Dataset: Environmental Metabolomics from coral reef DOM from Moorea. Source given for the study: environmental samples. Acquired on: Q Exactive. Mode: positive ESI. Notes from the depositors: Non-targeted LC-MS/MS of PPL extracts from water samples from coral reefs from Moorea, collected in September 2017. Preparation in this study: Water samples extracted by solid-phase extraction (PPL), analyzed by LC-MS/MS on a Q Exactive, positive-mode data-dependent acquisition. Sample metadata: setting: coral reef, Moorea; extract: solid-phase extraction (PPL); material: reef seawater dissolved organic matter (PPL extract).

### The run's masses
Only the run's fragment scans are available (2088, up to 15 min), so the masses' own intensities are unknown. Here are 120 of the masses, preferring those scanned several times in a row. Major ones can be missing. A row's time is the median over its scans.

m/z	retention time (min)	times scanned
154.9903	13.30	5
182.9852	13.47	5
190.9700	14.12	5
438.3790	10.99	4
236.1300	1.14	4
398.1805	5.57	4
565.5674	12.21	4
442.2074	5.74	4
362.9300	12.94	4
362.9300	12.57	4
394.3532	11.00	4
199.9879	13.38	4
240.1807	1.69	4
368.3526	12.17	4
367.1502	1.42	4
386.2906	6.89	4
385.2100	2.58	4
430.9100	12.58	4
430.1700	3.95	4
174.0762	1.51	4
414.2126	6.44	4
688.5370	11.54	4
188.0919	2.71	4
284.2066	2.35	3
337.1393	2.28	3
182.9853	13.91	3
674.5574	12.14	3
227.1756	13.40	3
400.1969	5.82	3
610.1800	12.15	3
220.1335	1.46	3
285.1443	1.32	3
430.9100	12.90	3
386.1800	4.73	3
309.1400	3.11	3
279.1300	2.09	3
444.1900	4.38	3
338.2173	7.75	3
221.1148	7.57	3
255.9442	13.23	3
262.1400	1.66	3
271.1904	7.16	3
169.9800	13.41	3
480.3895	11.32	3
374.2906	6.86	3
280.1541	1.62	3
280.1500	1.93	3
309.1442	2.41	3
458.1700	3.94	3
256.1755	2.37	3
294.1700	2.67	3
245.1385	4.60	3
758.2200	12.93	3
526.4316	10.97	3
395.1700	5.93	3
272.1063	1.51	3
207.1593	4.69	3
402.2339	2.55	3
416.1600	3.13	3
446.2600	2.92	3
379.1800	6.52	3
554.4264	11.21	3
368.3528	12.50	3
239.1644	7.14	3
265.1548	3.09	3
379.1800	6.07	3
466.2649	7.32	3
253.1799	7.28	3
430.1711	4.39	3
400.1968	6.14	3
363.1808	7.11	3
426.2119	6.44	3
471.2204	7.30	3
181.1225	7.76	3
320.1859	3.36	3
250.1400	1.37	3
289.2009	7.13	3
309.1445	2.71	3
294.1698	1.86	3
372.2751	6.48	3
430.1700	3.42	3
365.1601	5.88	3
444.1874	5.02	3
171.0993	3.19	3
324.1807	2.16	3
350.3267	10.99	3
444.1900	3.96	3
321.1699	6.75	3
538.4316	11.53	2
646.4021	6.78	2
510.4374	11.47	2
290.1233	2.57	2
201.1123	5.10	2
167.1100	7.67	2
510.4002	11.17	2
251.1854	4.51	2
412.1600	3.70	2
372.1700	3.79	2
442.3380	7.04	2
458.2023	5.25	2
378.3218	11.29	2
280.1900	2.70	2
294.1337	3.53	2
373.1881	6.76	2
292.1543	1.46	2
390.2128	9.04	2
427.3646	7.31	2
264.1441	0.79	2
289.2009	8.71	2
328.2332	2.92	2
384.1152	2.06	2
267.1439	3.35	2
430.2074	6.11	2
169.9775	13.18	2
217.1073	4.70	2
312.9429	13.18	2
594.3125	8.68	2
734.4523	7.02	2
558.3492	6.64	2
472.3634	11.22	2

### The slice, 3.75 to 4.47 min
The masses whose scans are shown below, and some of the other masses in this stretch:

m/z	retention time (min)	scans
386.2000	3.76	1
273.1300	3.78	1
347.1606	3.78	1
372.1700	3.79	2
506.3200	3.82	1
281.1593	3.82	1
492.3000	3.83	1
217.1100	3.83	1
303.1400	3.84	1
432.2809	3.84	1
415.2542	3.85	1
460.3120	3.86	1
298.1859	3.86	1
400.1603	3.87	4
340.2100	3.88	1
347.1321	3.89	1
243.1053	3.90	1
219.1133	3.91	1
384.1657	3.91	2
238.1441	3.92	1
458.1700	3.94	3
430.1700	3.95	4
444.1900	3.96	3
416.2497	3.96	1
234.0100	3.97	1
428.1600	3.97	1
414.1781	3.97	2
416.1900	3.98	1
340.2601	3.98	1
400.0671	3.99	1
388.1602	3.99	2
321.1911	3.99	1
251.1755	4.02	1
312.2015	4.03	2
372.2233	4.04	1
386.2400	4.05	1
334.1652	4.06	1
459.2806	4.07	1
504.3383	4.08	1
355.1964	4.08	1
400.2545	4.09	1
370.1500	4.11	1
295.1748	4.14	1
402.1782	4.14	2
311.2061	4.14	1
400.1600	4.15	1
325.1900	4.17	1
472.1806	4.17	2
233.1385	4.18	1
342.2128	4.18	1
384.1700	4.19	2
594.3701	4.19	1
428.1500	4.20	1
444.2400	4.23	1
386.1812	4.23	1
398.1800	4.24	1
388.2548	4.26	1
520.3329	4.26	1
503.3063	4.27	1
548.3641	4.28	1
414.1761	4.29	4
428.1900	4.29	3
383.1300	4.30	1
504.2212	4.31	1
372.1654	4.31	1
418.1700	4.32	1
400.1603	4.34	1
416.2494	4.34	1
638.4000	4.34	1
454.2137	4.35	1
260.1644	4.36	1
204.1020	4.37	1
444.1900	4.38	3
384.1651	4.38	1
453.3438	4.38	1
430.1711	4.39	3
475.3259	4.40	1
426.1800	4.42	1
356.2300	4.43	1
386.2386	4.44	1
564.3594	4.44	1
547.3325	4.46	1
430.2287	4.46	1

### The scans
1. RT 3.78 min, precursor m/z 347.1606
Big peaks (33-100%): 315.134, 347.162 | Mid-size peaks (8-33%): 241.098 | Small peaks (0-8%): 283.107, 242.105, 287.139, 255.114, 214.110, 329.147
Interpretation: [M+H]+ of C18H22N2O5; a weak lead is COc1cc(-c2nc3c(n2O)C(=O)CC(C)(C)C3)cc(OC)c1OC or something close to it.
Annotated peaks: m/z 347.162 C18H23N2O5+ (precursor) | m/z 315.134 C17H19N2O4+ loss of CH4O | m/z 287.139 C16H19N2O3+ loss of C2H4O2 | m/z 283.107 C16H15N2O3+ | m/z 255.114 C15H15N2O2+ loss of C3H8O3 | m/z 241.098 C14H13N2O2+

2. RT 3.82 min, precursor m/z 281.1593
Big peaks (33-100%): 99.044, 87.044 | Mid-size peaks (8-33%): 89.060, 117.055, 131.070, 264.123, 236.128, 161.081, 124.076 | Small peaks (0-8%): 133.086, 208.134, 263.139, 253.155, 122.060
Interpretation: Fragments with one fitting formula: 161.081 C7H13O4+, 133.086 C6H13O3+, 131.070 C6H11O3+, 124.076 C7H10NO+, 122.060 C7H8NO+, 117.055 C5H9O3+, 89.060 C4H9O2+, 87.044 C4H7O2+. Formula candidates: C12H25O7+ 0.48. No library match.

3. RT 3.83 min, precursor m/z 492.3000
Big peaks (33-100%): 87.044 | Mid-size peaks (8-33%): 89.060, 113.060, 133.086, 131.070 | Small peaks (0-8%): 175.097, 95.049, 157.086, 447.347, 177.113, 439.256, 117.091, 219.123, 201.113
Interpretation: [M+NH4]+ of C20H42O12; a weak lead is OCCOCCOCCOCCOCCOOCCOCCOCCOCCOCCO or something close to it. Class: Organooxygen compounds.
Annotated peaks: m/z 175.097 C8H15O4+ | m/z 157.086 C8H13O3+ | m/z 133.086 C6H13O3+ | m/z 131.070 C6H11O3+ | m/z 113.060 C6H9O2+ | m/z 95.049 C6H7O+ | m/z 89.060 C4H9O2+ | m/z 87.044 C4H7O2+
Candidates for C20H42O12 [M+NH4]+, with the chance of each: OCCOCCOCCOCCOCCOOCCOCCOCCOCCOCCO: 0.20 | something else: 0.80

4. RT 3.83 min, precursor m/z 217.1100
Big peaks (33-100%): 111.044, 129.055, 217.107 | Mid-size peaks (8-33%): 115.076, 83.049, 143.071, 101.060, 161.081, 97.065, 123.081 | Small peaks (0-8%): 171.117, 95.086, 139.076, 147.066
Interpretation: Likely formula C10H16O5 ([M+H]+, ion C10H17O5+).
Annotated peaks: m/z 217.107 C10H17O5+ (precursor) | m/z 161.081 C7H13O4+ loss of C3H4O | m/z 147.066 C6H11O4+ loss of C4H6O | m/z 143.071 C7H11O3+ loss of C3H6O2 | m/z 139.076 C8H11O2+ loss of C2H6O3 | m/z 129.055 C6H9O3+ loss of C4H8O2 | m/z 123.081 C8H11O+ loss of C2H6O4 | m/z 115.076 C6H11O2+ | m/z 111.044 C6H7O2+ | m/z 101.060 C5H9O2+ | m/z 97.065 C6H9O+ | m/z 95.086 C7H11+ | m/z 83.049 C5H7O+

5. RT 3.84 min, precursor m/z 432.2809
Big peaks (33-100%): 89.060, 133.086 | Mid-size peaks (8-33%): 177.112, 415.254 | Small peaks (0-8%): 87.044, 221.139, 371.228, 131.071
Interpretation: Likely Nonaethylene glycol, OCCOCCOCCOCCOCCOCCOCCOCCOCCO (C18H38O10, [M+NH4]+).
Annotated peaks: m/z 415.254 C18H39O10+ loss of NH3 | m/z 221.139 C10H21O5+ | m/z 177.112 C8H17O4+ | m/z 133.086 C6H13O3+ | m/z 89.060 C4H9O2+ | m/z 87.044 C4H7O2+
Candidates for C18H38O10 [M+NH4]+, with the chance of each: Nonaethylene glycol, OCCOCCOCCOCCOCCOCCOCCOCCOCCO: 0.88 | something else: 0.12

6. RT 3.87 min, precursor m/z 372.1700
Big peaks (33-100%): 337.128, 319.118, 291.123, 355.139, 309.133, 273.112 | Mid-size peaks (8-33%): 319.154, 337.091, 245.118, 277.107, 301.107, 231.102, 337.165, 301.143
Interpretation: Likely metal adduct ion.

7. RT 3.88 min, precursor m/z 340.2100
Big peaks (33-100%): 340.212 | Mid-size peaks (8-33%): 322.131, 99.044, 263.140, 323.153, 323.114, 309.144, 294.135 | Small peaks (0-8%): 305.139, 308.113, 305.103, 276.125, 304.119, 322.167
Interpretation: Fragments with one fitting formula: 99.044 C5H7O2+. No formula scored well. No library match.

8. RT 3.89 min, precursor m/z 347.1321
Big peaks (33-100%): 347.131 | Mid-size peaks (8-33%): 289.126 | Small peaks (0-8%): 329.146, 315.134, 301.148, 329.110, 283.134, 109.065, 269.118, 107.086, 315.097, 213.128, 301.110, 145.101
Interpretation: Likely metal adduct ion.

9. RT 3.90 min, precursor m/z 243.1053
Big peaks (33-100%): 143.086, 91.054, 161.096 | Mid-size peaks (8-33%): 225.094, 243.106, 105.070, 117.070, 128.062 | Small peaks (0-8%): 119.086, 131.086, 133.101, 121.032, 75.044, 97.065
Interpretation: Likely formula C12H18O3S ([M+H]+, ion C12H19O3S+). Class: Benzene and substituted derivatives.
Annotated peaks: m/z 243.106 C12H19O3S+ (precursor) | m/z 225.094 C12H17O2S+ loss of H2O | m/z 161.096 C11H13O+ | m/z 143.086 C11H11+ | m/z 131.086 C10H11+ | m/z 128.062 C10H8+• | m/z 119.086 C9H11+ | m/z 117.070 C9H9+ | m/z 105.070 C8H9+ | m/z 91.054 C7H7+

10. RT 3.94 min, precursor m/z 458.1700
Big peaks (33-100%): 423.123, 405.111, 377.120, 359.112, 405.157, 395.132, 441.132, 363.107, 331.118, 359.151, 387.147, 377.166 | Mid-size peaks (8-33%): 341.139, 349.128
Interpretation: No formula scored well. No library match.

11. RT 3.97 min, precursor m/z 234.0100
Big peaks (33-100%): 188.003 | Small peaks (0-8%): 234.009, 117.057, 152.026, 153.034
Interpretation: Likely formula C9H9Cl2NO2 ([M+H]+, ion C9H10Cl2NO2+).
Annotated peaks: m/z 234.009 C9H10Cl2NO2+ (precursor) | m/z 188.003 C8H8Cl2N+ loss of CH2O2 | m/z 152.026 C8H7ClN+ loss of CH3ClO2
Candidates for C9H9Cl2NO2 [M+H]+, with the chance of each: 2-amino-3-(2,4-dichlorophenyl)propanoic acid, NC(Cc1ccc(Cl)cc1Cl)C(=O)O: 0.16 | 2-amino-3-(3,4-dichlorophenyl)propanoic acid, NC(Cc1ccc(Cl)c(Cl)c1)C(=O)O: 0.11 | 2-(2,6-dichlorophenyl)-2-(methylamino)acetic acid, CNC(C(=O)O)c1c(Cl)cccc1Cl: 0.03 | something else: 0.70

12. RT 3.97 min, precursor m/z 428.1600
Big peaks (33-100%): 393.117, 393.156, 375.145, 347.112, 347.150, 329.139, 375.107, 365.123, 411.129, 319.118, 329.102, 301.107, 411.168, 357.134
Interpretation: Likely metal adduct ion.

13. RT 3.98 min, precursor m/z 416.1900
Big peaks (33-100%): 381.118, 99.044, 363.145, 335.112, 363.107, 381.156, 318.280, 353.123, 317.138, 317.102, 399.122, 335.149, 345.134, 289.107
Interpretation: Likely formula C19H26O9 ([M+NH4]+, ion C19H30NO9+).
Annotated peaks: m/z 381.156 C19H25O8+ loss of H2O + NH3 | m/z 363.145 C19H23O7+ loss of 2 H2O + NH3 | m/z 353.123 C17H21O8+ | m/z 345.134 C19H21O6+ | m/z 335.149 C18H23O6+ | m/z 335.112 C17H19O7+ | m/z 317.138 C18H21O5+ | m/z 317.102 C17H17O6+ | m/z 289.107 C16H17O5+ | m/z 99.044 C5H7O2+

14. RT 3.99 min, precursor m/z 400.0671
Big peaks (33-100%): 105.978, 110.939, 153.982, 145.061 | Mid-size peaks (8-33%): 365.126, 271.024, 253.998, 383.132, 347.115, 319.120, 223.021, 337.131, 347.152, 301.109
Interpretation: Likely formula C12H21N3O6S3 ([M+H]+, ion C12H22N3O6S3+). A better scan would help confirm this.
Annotated peaks: m/z 319.120 C12H21N3O5S+• | m/z 301.109 C12H19N3O4S+• | m/z 271.024 C7H15N2O3S3+ | m/z 253.998 C7H12NO3S3+ | m/z 223.021 C6H11N2O3S2+ | m/z 153.982 C2H4NO5S+ | m/z 145.061 C5H9N2O3+

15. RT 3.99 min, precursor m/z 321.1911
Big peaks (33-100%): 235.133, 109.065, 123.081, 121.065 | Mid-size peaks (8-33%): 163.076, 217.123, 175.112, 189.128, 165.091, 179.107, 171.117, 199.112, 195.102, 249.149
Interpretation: Formula candidates: C15H29O7+ 0.62. If right, neutral C15H28O7, [M+H]+. If C15H29O7+: peaks explained: 249.149 C15H21O3+, 235.133 C14H19O3+, 217.123 C14H17O2+, 189.128 C13H17O+, 175.112 C12H15O+, 171.117 C13H15+, 165.091 C10H13O2+, 163.076 C10H11O2+, 123.081 C8H11O+, 121.065 C8H9O+, 109.065 C7H9O+. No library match.

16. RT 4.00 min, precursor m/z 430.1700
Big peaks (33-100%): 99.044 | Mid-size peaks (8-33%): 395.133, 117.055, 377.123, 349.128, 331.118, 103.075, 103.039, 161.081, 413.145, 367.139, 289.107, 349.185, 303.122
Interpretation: Likely formula C19H24O10 ([M+NH4]+, ion C19H28NO10+).
Annotated peaks: m/z 413.145 C19H25O10+ loss of NH3 | m/z 395.133 C19H23O9+ loss of H2O + NH3 | m/z 377.123 C19H21O8+ loss of 2 H2O + NH3 | m/z 367.139 C18H23O8+ loss of CH5NO2 | m/z 349.128 C18H21O7+ | m/z 331.118 C18H19O6+ | m/z 303.122 C17H19O5+ | m/z 289.107 C16H17O5+ | m/z 161.081 C7H13O4+ | m/z 117.055 C5H9O3+ | m/z 103.075 C5H11O2+ | m/z 103.039 C4H7O3+ | m/z 99.044 C5H7O2+

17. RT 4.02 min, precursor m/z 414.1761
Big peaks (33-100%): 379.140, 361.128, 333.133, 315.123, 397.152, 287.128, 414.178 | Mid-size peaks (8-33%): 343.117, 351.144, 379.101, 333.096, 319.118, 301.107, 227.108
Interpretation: Ion formula C19H28NO9+; adduct and structure open.
Annotated peaks: m/z 414.178 C19H28NO9+ (precursor) | m/z 379.140 C19H23O8+ loss of H2O + NH3 | m/z 361.128 C19H21O7+ loss of 2 H2O + NH3 | m/z 351.144 C18H23O7+ loss of CH5NO2 | m/z 343.117 C19H19O6+ | m/z 333.133 C18H21O6+ | m/z 333.096 C17H17O7+ | m/z 319.118 C17H19O6+ | m/z 315.123 C18H19O5+ | m/z 301.107 C17H17O5+ | m/z 287.128 C17H19O4+

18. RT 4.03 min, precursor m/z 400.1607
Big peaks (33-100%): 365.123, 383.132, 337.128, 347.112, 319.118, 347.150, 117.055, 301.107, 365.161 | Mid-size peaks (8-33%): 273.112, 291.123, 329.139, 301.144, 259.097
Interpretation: Likely formula C18H22O9 ([M+NH4]+, ion C18H26NO9+).
Annotated peaks: m/z 365.123 C18H21O8+ loss of H2O + NH3 | m/z 347.112 C18H19O7+ loss of 2 H2O + NH3 | m/z 337.128 C17H21O7+ loss of CH5NO2 | m/z 319.118 C17H19O6+ | m/z 301.107 C17H17O5+ | m/z 291.123 C16H19O5+ | m/z 273.112 C16H17O4+ | m/z 259.097 C15H15O4+ | m/z 117.055 C5H9O3+

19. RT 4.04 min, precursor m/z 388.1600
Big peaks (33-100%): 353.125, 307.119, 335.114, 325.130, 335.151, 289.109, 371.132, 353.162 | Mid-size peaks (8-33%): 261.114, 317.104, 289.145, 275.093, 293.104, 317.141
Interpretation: Ion formula C17H26NO9+; adduct and structure open. A better scan would help confirm this.

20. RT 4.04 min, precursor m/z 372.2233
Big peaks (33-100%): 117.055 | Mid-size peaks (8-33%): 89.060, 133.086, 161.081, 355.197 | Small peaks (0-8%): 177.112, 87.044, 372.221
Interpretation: Likely COC(=O)COCCOCCOCCOCCOCCOCCO (C15H30O9, [M+NH4]+). Class: Carboxylic acids and derivatives.
Annotated peaks: m/z 372.221 C15H34NO9+ (precursor) | m/z 355.197 C15H31O9+ loss of NH3 | m/z 177.112 C8H17O4+ | m/z 161.081 C7H13O4+ | m/z 133.086 C6H13O3+ | m/z 117.055 C5H9O3+ | m/z 89.060 C4H9O2+
Candidates for C15H30O9 [M+NH4]+, with the chance of each: COC(=O)COCCOCCOCCOCCOCCOCCO: 0.73 | O=C(O)CCOCCOCCOCCOCCOCCOCCO: 0.05 | something else: 0.22

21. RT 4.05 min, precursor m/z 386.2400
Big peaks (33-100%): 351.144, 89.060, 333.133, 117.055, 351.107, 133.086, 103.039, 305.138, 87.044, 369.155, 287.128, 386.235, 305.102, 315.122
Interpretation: Likely formula C16H32O9 ([M+NH4]+, ion C16H36NO9+). Some main peaks are unassigned, so the spectrum may be mixed.

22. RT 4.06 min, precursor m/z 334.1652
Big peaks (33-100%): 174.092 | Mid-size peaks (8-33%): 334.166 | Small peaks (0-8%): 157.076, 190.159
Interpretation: Best ion formula, uncertain: C18H24NO5+.
Annotated peaks: m/z 334.166 C18H24NO5+ (precursor) | m/z 174.092 C11H12NO+
Candidates for C18H23NO5 [M+H]+, with the chance of each: COC1COC(Oc2cc(C)c3nccc(C)c3c2)C(OC)C1O: 0.11 | COc1cc(C)c2c(ccn2C(=O)OC(C)(C)C)c1COC(C)=O (in silico): 0.04 | something else: 0.85

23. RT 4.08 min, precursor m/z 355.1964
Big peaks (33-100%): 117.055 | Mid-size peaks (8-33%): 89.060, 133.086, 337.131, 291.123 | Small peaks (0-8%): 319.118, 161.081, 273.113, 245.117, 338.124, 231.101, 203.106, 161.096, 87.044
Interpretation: Elutes with scan 20, and together they fit one molecule, C15H30O9, as [M+NH4]+ there and [M+H]+ here. [M+H]+ of C15H30O9; a weak lead is COC(=O)COCCOCCOCCOCCOCCOCCO or something close to it. Class: Carboxylic acids and derivatives.
Annotated peaks: m/z 161.096 C11H13O+ | m/z 161.081 C7H13O4+ | m/z 133.086 C6H13O3+ | m/z 117.055 C5H9O3+ | m/z 89.060 C4H9O2+ | m/z 87.044 C4H7O2+
Candidates for C15H30O9 [M+H]+, with the chance of each: COC(=O)COCCOCCOCCOCCOCCOCCO: 0.27 | something else: 0.73

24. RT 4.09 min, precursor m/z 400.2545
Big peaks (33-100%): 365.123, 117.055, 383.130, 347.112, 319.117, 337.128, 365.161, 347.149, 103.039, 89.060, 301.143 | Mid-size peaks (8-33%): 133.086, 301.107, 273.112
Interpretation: Likely formula C17H34O9 ([M+NH4]+, ion C17H38NO9+). Some main peaks are unassigned, so the spectrum may be mixed.

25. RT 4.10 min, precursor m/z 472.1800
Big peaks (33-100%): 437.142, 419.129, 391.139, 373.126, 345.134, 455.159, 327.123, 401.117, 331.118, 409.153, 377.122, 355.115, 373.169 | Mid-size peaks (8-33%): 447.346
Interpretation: Ion formula C21H30NO11+; adduct and structure open.
Annotated peaks: m/z 391.139 C20H23O8+ | m/z 377.122 C19H21O8+ | m/z 345.134 C19H21O6+ | m/z 331.118 C18H19O6+ | m/z 327.123 C19H19O5+

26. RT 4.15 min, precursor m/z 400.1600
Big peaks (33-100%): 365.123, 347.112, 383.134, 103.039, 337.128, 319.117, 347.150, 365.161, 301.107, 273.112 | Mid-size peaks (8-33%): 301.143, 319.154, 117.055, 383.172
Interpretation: Likely formula C18H22O9 ([M+NH4]+, ion C18H26NO9+).
Annotated peaks: m/z 383.134 C18H23O9+ loss of NH3 | m/z 365.123 C18H21O8+ loss of H2O + NH3 | m/z 347.112 C18H19O7+ loss of 2 H2O + NH3 | m/z 337.128 C17H21O7+ loss of CH5NO2 | m/z 319.117 C17H19O6+ | m/z 301.107 C17H17O5+ | m/z 273.112 C16H17O4+ | m/z 117.055 C5H9O3+ | m/z 103.039 C4H7O3+

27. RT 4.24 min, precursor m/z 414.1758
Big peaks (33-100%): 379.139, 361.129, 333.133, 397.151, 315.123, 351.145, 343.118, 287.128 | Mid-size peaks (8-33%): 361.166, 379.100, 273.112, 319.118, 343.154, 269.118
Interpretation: Likely formula C19H24O9 ([M+NH4]+, ion C19H28NO9+).
Annotated peaks: m/z 397.151 C19H25O9+ loss of NH3 | m/z 379.139 C19H23O8+ loss of H2O + NH3 | m/z 361.129 C19H21O7+ loss of 2 H2O + NH3 | m/z 351.145 C18H23O7+ loss of CH5NO2 | m/z 343.118 C19H19O6+ | m/z 333.133 C18H21O6+ | m/z 319.118 C17H19O6+ | m/z 315.123 C18H19O5+ | m/z 287.128 C17H19O4+ | m/z 273.112 C16H17O4+ | m/z 269.118 C17H17O3+

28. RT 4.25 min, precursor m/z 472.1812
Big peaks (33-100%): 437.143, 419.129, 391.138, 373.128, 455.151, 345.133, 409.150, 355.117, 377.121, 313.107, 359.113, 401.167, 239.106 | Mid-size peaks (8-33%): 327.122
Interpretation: Ion formula C21H30NO11+; adduct and structure open.
Annotated peaks: m/z 437.143 C21H25O10+ loss of H2O + NH3 | m/z 409.150 C20H25O9+ loss of CH5NO2 | m/z 401.167 C18H27NO9+• | m/z 391.138 C20H23O8+ | m/z 373.128 C20H21O7+ | m/z 359.113 C19H19O7+ | m/z 355.117 C20H19O6+ | m/z 345.133 C19H21O6+ | m/z 327.122 C19H19O5+ | m/z 313.107 C18H17O5+ | m/z 239.106 C16H15O2+

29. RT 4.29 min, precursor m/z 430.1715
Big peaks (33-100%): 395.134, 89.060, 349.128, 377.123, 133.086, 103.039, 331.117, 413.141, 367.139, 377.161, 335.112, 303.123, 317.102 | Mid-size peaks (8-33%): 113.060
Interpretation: Likely formula C19H24O10 ([M+NH4]+, ion C19H28NO10+).
Annotated peaks: m/z 395.134 C19H23O9+ loss of H2O + NH3 | m/z 377.123 C19H21O8+ loss of 2 H2O + NH3 | m/z 367.139 C18H23O8+ loss of CH5NO2 | m/z 349.128 C18H21O7+ | m/z 335.112 C17H19O7+ | m/z 331.117 C18H19O6+ | m/z 317.102 C17H17O6+ | m/z 303.123 C17H19O5+ | m/z 133.086 C6H13O3+ | m/z 113.060 C6H9O2+ | m/z 103.039 C4H7O3+ | m/z 89.060 C4H9O2+

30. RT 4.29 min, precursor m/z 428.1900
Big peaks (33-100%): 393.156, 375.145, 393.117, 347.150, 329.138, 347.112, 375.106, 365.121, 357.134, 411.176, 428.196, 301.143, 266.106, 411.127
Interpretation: Likely formula C20H26O9 ([M+NH4]+, ion C20H30NO9+).
Annotated peaks: m/z 428.196 C20H30NO9+ (precursor) | m/z 393.156 C20H25O8+ loss of H2O + NH3 | m/z 375.145 C20H23O7+ loss of 2 H2O + NH3 | m/z 357.134 C20H21O6+ | m/z 347.150 C19H23O6+ | m/z 347.112 C18H19O7+ | m/z 329.138 C19H21O5+ | m/z 301.143 C18H21O4+

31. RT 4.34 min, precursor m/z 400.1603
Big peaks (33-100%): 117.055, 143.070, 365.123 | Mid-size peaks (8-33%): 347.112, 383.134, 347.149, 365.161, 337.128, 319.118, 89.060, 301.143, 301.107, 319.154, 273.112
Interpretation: Ion formula C18H26NO9+; adduct and structure open.
Annotated peaks: m/z 383.134 C18H23O9+ loss of NH3 | m/z 365.123 C18H21O8+ loss of H2O + NH3 | m/z 347.112 C18H19O7+ loss of 2 H2O + NH3 | m/z 337.128 C17H21O7+ loss of CH5NO2 | m/z 319.118 C17H19O6+ | m/z 301.107 C17H17O5+ | m/z 273.112 C16H17O4+ | m/z 143.070 C7H11O3+ | m/z 117.055 C5H9O3+ | m/z 89.060 C4H9O2+

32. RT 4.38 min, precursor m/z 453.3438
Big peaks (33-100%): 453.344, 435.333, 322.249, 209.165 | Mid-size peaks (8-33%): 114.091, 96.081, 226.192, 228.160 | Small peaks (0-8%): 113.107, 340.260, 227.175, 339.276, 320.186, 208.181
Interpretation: Ion formula C24H45N4O4+; adduct and structure open.
Annotated peaks: m/z 453.344 C24H45N4O4+ (precursor) | m/z 435.333 C24H43N4O3+ loss of H2O | m/z 340.260 C18H34N3O3+ | m/z 339.276 C18H35N4O2+ | m/z 322.249 C18H32N3O2+ | m/z 228.160 C12H22NO3+ | m/z 227.175 C12H23N2O2+ | m/z 226.192 C12H24N3O+ | m/z 209.165 C12H21N2O+ | m/z 114.091 C6H12NO+ | m/z 113.107 C6H13N2+ | m/z 96.081 C6H10N+

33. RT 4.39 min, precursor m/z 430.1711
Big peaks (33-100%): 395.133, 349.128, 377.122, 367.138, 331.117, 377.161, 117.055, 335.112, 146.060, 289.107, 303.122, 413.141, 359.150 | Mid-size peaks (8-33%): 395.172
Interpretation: Ion formula C19H28NO10+; adduct and structure open.
Annotated peaks: m/z 395.133 C19H23O9+ loss of H2O + NH3 | m/z 377.122 C19H21O8+ loss of 2 H2O + NH3 | m/z 367.138 C18H23O8+ loss of CH5NO2 | m/z 349.128 C18H21O7+ | m/z 335.112 C17H19O7+ | m/z 331.117 C18H19O6+ | m/z 303.122 C17H19O5+ | m/z 289.107 C16H17O5+ | m/z 117.055 C5H9O3+

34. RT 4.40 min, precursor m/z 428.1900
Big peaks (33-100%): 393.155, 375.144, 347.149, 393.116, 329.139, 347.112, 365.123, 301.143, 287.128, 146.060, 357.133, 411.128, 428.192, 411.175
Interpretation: Ion formula C20H30NO9+; adduct and structure open.
Annotated peaks: m/z 428.192 C20H30NO9+ (precursor) | m/z 393.155 C20H25O8+ loss of H2O + NH3 | m/z 375.144 C20H23O7+ loss of 2 H2O + NH3 | m/z 365.123 C18H21O8+ | m/z 357.133 C20H21O6+ | m/z 347.149 C19H23O6+ | m/z 347.112 C18H19O7+ | m/z 329.139 C19H21O5+ | m/z 301.143 C18H21O4+ | m/z 287.128 C17H19O4+

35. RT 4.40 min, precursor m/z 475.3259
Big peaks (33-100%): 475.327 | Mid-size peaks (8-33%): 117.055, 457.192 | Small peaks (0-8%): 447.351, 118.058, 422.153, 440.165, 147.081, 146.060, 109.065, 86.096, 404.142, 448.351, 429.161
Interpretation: [M+Na]+ of C24H44N4O4; a weak lead is O=C1CCCCCNC(=O)CCCCCNC(=O)CCCCCNC(=O)CCCCCN1 or something close to it. Class: Lactams. This ion alone may not settle the call.
Annotated peaks: m/z 475.327 C24H44N4NaO4+ (precursor) | m/z 147.081 C10H11O+ | m/z 146.060 C9H8NO+ | m/z 117.055 C5H9O3+ | m/z 109.065 C7H9O+ | m/z 86.096 C5H12N+

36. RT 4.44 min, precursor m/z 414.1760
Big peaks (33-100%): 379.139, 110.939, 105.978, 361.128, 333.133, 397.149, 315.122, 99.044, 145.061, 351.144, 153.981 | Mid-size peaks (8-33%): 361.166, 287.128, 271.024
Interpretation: Ion formula C19H28NO9+; adduct and structure open.
Annotated peaks: m/z 397.149 C19H25O9+ loss of NH3 | m/z 379.139 C19H23O8+ loss of H2O + NH3 | m/z 361.128 C19H21O7+ loss of 2 H2O + NH3 | m/z 351.144 C18H23O7+ loss of CH5NO2 | m/z 333.133 C18H21O6+ | m/z 315.122 C18H19O5+ | m/z 287.128 C17H19O4+ | m/z 99.044 C5H7O2+

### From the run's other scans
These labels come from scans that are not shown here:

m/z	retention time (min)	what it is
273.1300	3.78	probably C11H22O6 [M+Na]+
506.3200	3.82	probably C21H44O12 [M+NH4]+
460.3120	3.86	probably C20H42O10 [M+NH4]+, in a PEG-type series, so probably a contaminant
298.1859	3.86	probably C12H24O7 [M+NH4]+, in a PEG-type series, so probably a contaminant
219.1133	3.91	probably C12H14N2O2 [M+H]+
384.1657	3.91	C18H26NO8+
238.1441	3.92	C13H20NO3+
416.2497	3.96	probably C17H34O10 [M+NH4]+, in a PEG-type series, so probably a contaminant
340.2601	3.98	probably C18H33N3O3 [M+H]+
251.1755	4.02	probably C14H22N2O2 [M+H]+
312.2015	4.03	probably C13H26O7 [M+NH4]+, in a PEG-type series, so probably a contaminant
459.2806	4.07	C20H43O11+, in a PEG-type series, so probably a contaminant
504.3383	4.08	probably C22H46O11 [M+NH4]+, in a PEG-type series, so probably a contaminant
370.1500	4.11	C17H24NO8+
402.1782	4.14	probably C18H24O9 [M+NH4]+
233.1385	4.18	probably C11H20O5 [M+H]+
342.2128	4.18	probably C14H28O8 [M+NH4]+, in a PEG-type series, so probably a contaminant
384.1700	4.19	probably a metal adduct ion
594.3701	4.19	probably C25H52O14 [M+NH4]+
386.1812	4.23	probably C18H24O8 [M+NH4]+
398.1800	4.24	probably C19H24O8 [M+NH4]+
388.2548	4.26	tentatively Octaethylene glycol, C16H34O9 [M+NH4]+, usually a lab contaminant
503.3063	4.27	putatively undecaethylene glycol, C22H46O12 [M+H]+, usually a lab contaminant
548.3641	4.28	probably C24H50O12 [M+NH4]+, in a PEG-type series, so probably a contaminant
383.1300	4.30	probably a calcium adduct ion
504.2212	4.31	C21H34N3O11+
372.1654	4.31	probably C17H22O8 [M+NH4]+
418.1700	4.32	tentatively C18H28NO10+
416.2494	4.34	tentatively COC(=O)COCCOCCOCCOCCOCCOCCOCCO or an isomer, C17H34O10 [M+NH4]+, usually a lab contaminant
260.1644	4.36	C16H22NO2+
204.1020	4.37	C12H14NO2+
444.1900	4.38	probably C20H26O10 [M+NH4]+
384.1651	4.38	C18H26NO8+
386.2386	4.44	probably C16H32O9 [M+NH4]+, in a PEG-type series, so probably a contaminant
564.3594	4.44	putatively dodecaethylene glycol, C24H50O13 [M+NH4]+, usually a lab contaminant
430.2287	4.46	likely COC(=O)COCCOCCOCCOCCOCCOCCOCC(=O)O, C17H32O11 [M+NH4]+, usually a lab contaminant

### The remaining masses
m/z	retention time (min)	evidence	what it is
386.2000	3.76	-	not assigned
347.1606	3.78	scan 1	tentatively COc1cc(-c2nc3c(n2O)C(=O)CC(C)(C)C3)cc(OC)c1OC or an isomer, C18H22N2O5 [M+H]+
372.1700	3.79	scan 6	probably a metal adduct ion
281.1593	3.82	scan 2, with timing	probably [M+H]+ of the molecule that gives 298.1859 (C12H24O7), in a PEG-type series, so probably a contaminant
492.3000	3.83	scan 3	tentatively OCCOCCOCCOCCOCCOOCCOCCOCCOCCOCCO or an isomer, C20H42O12 [M+NH4]+, usually a lab contaminant
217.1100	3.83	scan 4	probably C10H16O5 [M+H]+
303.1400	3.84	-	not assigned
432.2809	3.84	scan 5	likely Nonaethylene glycol, C18H38O10 [M+NH4]+, usually a lab contaminant
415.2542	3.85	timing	probably [M+H]+ of the molecule that gives 432.2809 (likely Nonaethylene glycol), usually a lab contaminant
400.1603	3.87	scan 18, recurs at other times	probably C18H22O9 [M+NH4]+ (perhaps background, or a peak's tail)
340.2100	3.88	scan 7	not assigned
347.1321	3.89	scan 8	probably a metal adduct ion
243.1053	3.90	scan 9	probably C12H18O3S [M+H]+
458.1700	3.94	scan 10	not assigned
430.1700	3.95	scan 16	probably C19H24O10 [M+NH4]+
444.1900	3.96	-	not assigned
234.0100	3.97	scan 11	probably C9H9Cl2NO2 [M+H]+
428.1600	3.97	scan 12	probably a metal adduct ion
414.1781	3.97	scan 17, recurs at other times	C19H28NO9+ (perhaps background, or a peak's tail)
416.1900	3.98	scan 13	probably C19H26O9 [M+NH4]+
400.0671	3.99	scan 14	probably C12H21N3O6S3 [M+H]+
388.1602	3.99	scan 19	probably C17H26NO9+
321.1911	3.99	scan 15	not assigned
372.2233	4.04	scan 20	likely COC(=O)COCCOCCOCCOCCOCCOCCO, C15H30O9 [M+NH4]+, usually a lab contaminant
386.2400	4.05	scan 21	probably C16H32O9 [M+NH4]+ (the spectrum may be mixed), in a PEG-type series, so probably a contaminant
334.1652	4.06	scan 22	tentatively C18H24NO5+
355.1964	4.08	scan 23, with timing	probably [M+H]+ of the molecule that gives 372.2233 (likely COC(=O)COCCOCCOCCOCCOCCOCCO), usually a lab contaminant
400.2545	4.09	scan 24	probably C17H34O9 [M+NH4]+ (the spectrum may be mixed), in a PEG-type series, so probably a contaminant
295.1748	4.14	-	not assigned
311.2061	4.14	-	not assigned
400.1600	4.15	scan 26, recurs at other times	probably C18H22O9 [M+NH4]+ (perhaps background, or a peak's tail)
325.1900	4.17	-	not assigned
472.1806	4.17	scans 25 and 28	C21H30NO11+
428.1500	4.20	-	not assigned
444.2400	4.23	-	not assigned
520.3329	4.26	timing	probably [M+NH4]+ of the molecule that gives 503.3063 (putatively undecaethylene glycol), usually a lab contaminant
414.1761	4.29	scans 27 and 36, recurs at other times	probably C19H24O9 [M+NH4]+ (perhaps background, or a peak's tail)
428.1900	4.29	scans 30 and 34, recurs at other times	probably C20H26O9 [M+NH4]+ (perhaps background, or a peak's tail)
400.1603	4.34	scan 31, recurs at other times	C18H26NO9+ (perhaps background, or a peak's tail)
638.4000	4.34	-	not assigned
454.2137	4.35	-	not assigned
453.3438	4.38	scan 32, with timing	probably [M+H]+ of the molecule that gives 475.3259 (tentatively O=C1CCCCCNC(=O)CCCCCNC(=O)CCCCCNC(=O)CCCCCN1 or an isomer), usually a lab contaminant
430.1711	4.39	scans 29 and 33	probably C19H24O10 [M+NH4]+
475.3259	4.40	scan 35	tentatively O=C1CCCCCNC(=O)CCCCCNC(=O)CCCCCNC(=O)CCCCCN1 or an isomer, C24H44N4O4 [M+Na]+, usually a lab contaminant
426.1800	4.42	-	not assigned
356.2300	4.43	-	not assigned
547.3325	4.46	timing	probably [M+H]+ of the molecule that gives 564.3594 (putatively dodecaethylene glycol), usually a lab contaminant

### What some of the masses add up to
- At 3.84 min, 2 masses probably come from one molecule, likely Nonaethylene glycol (C18H38O10), usually a lab contaminant: 432.2809 [M+NH4]+ and 415.2542 [M+H]+.
- At 3.86 min, 2 masses probably come from one molecule, C12H24O7, in a PEG-type series, so probably a contaminant: 298.1859 [M+NH4]+ and 281.1593 [M+H]+.
- At 4.04 min, 2 masses probably come from one molecule, likely COC(=O)COCCOCCOCCOCCOCCOCCO (C15H30O9), usually a lab contaminant: 372.2233 [M+NH4]+ and 355.1964 [M+H]+.
- At 4.27 min, 2 masses probably come from one molecule, putatively undecaethylene glycol (C22H46O12), usually a lab contaminant: 503.3063 [M+H]+ and 520.3329 [M+NH4]+.
- At 4.40 min, 2 masses probably come from one molecule, tentatively O=C1CCCCCNC(=O)CCCCCNC(=O)CCCCCNC(=O)CCCCCN1 or an isomer (C24H44N4O4), usually a lab contaminant: 475.3259 [M+Na]+ and 453.3438 [M+H]+.
- At 4.44 min, 2 masses probably come from one molecule, putatively dodecaethylene glycol (C24H50O13), usually a lab contaminant: 564.3594 [M+NH4]+ and 547.3325 [M+H]+.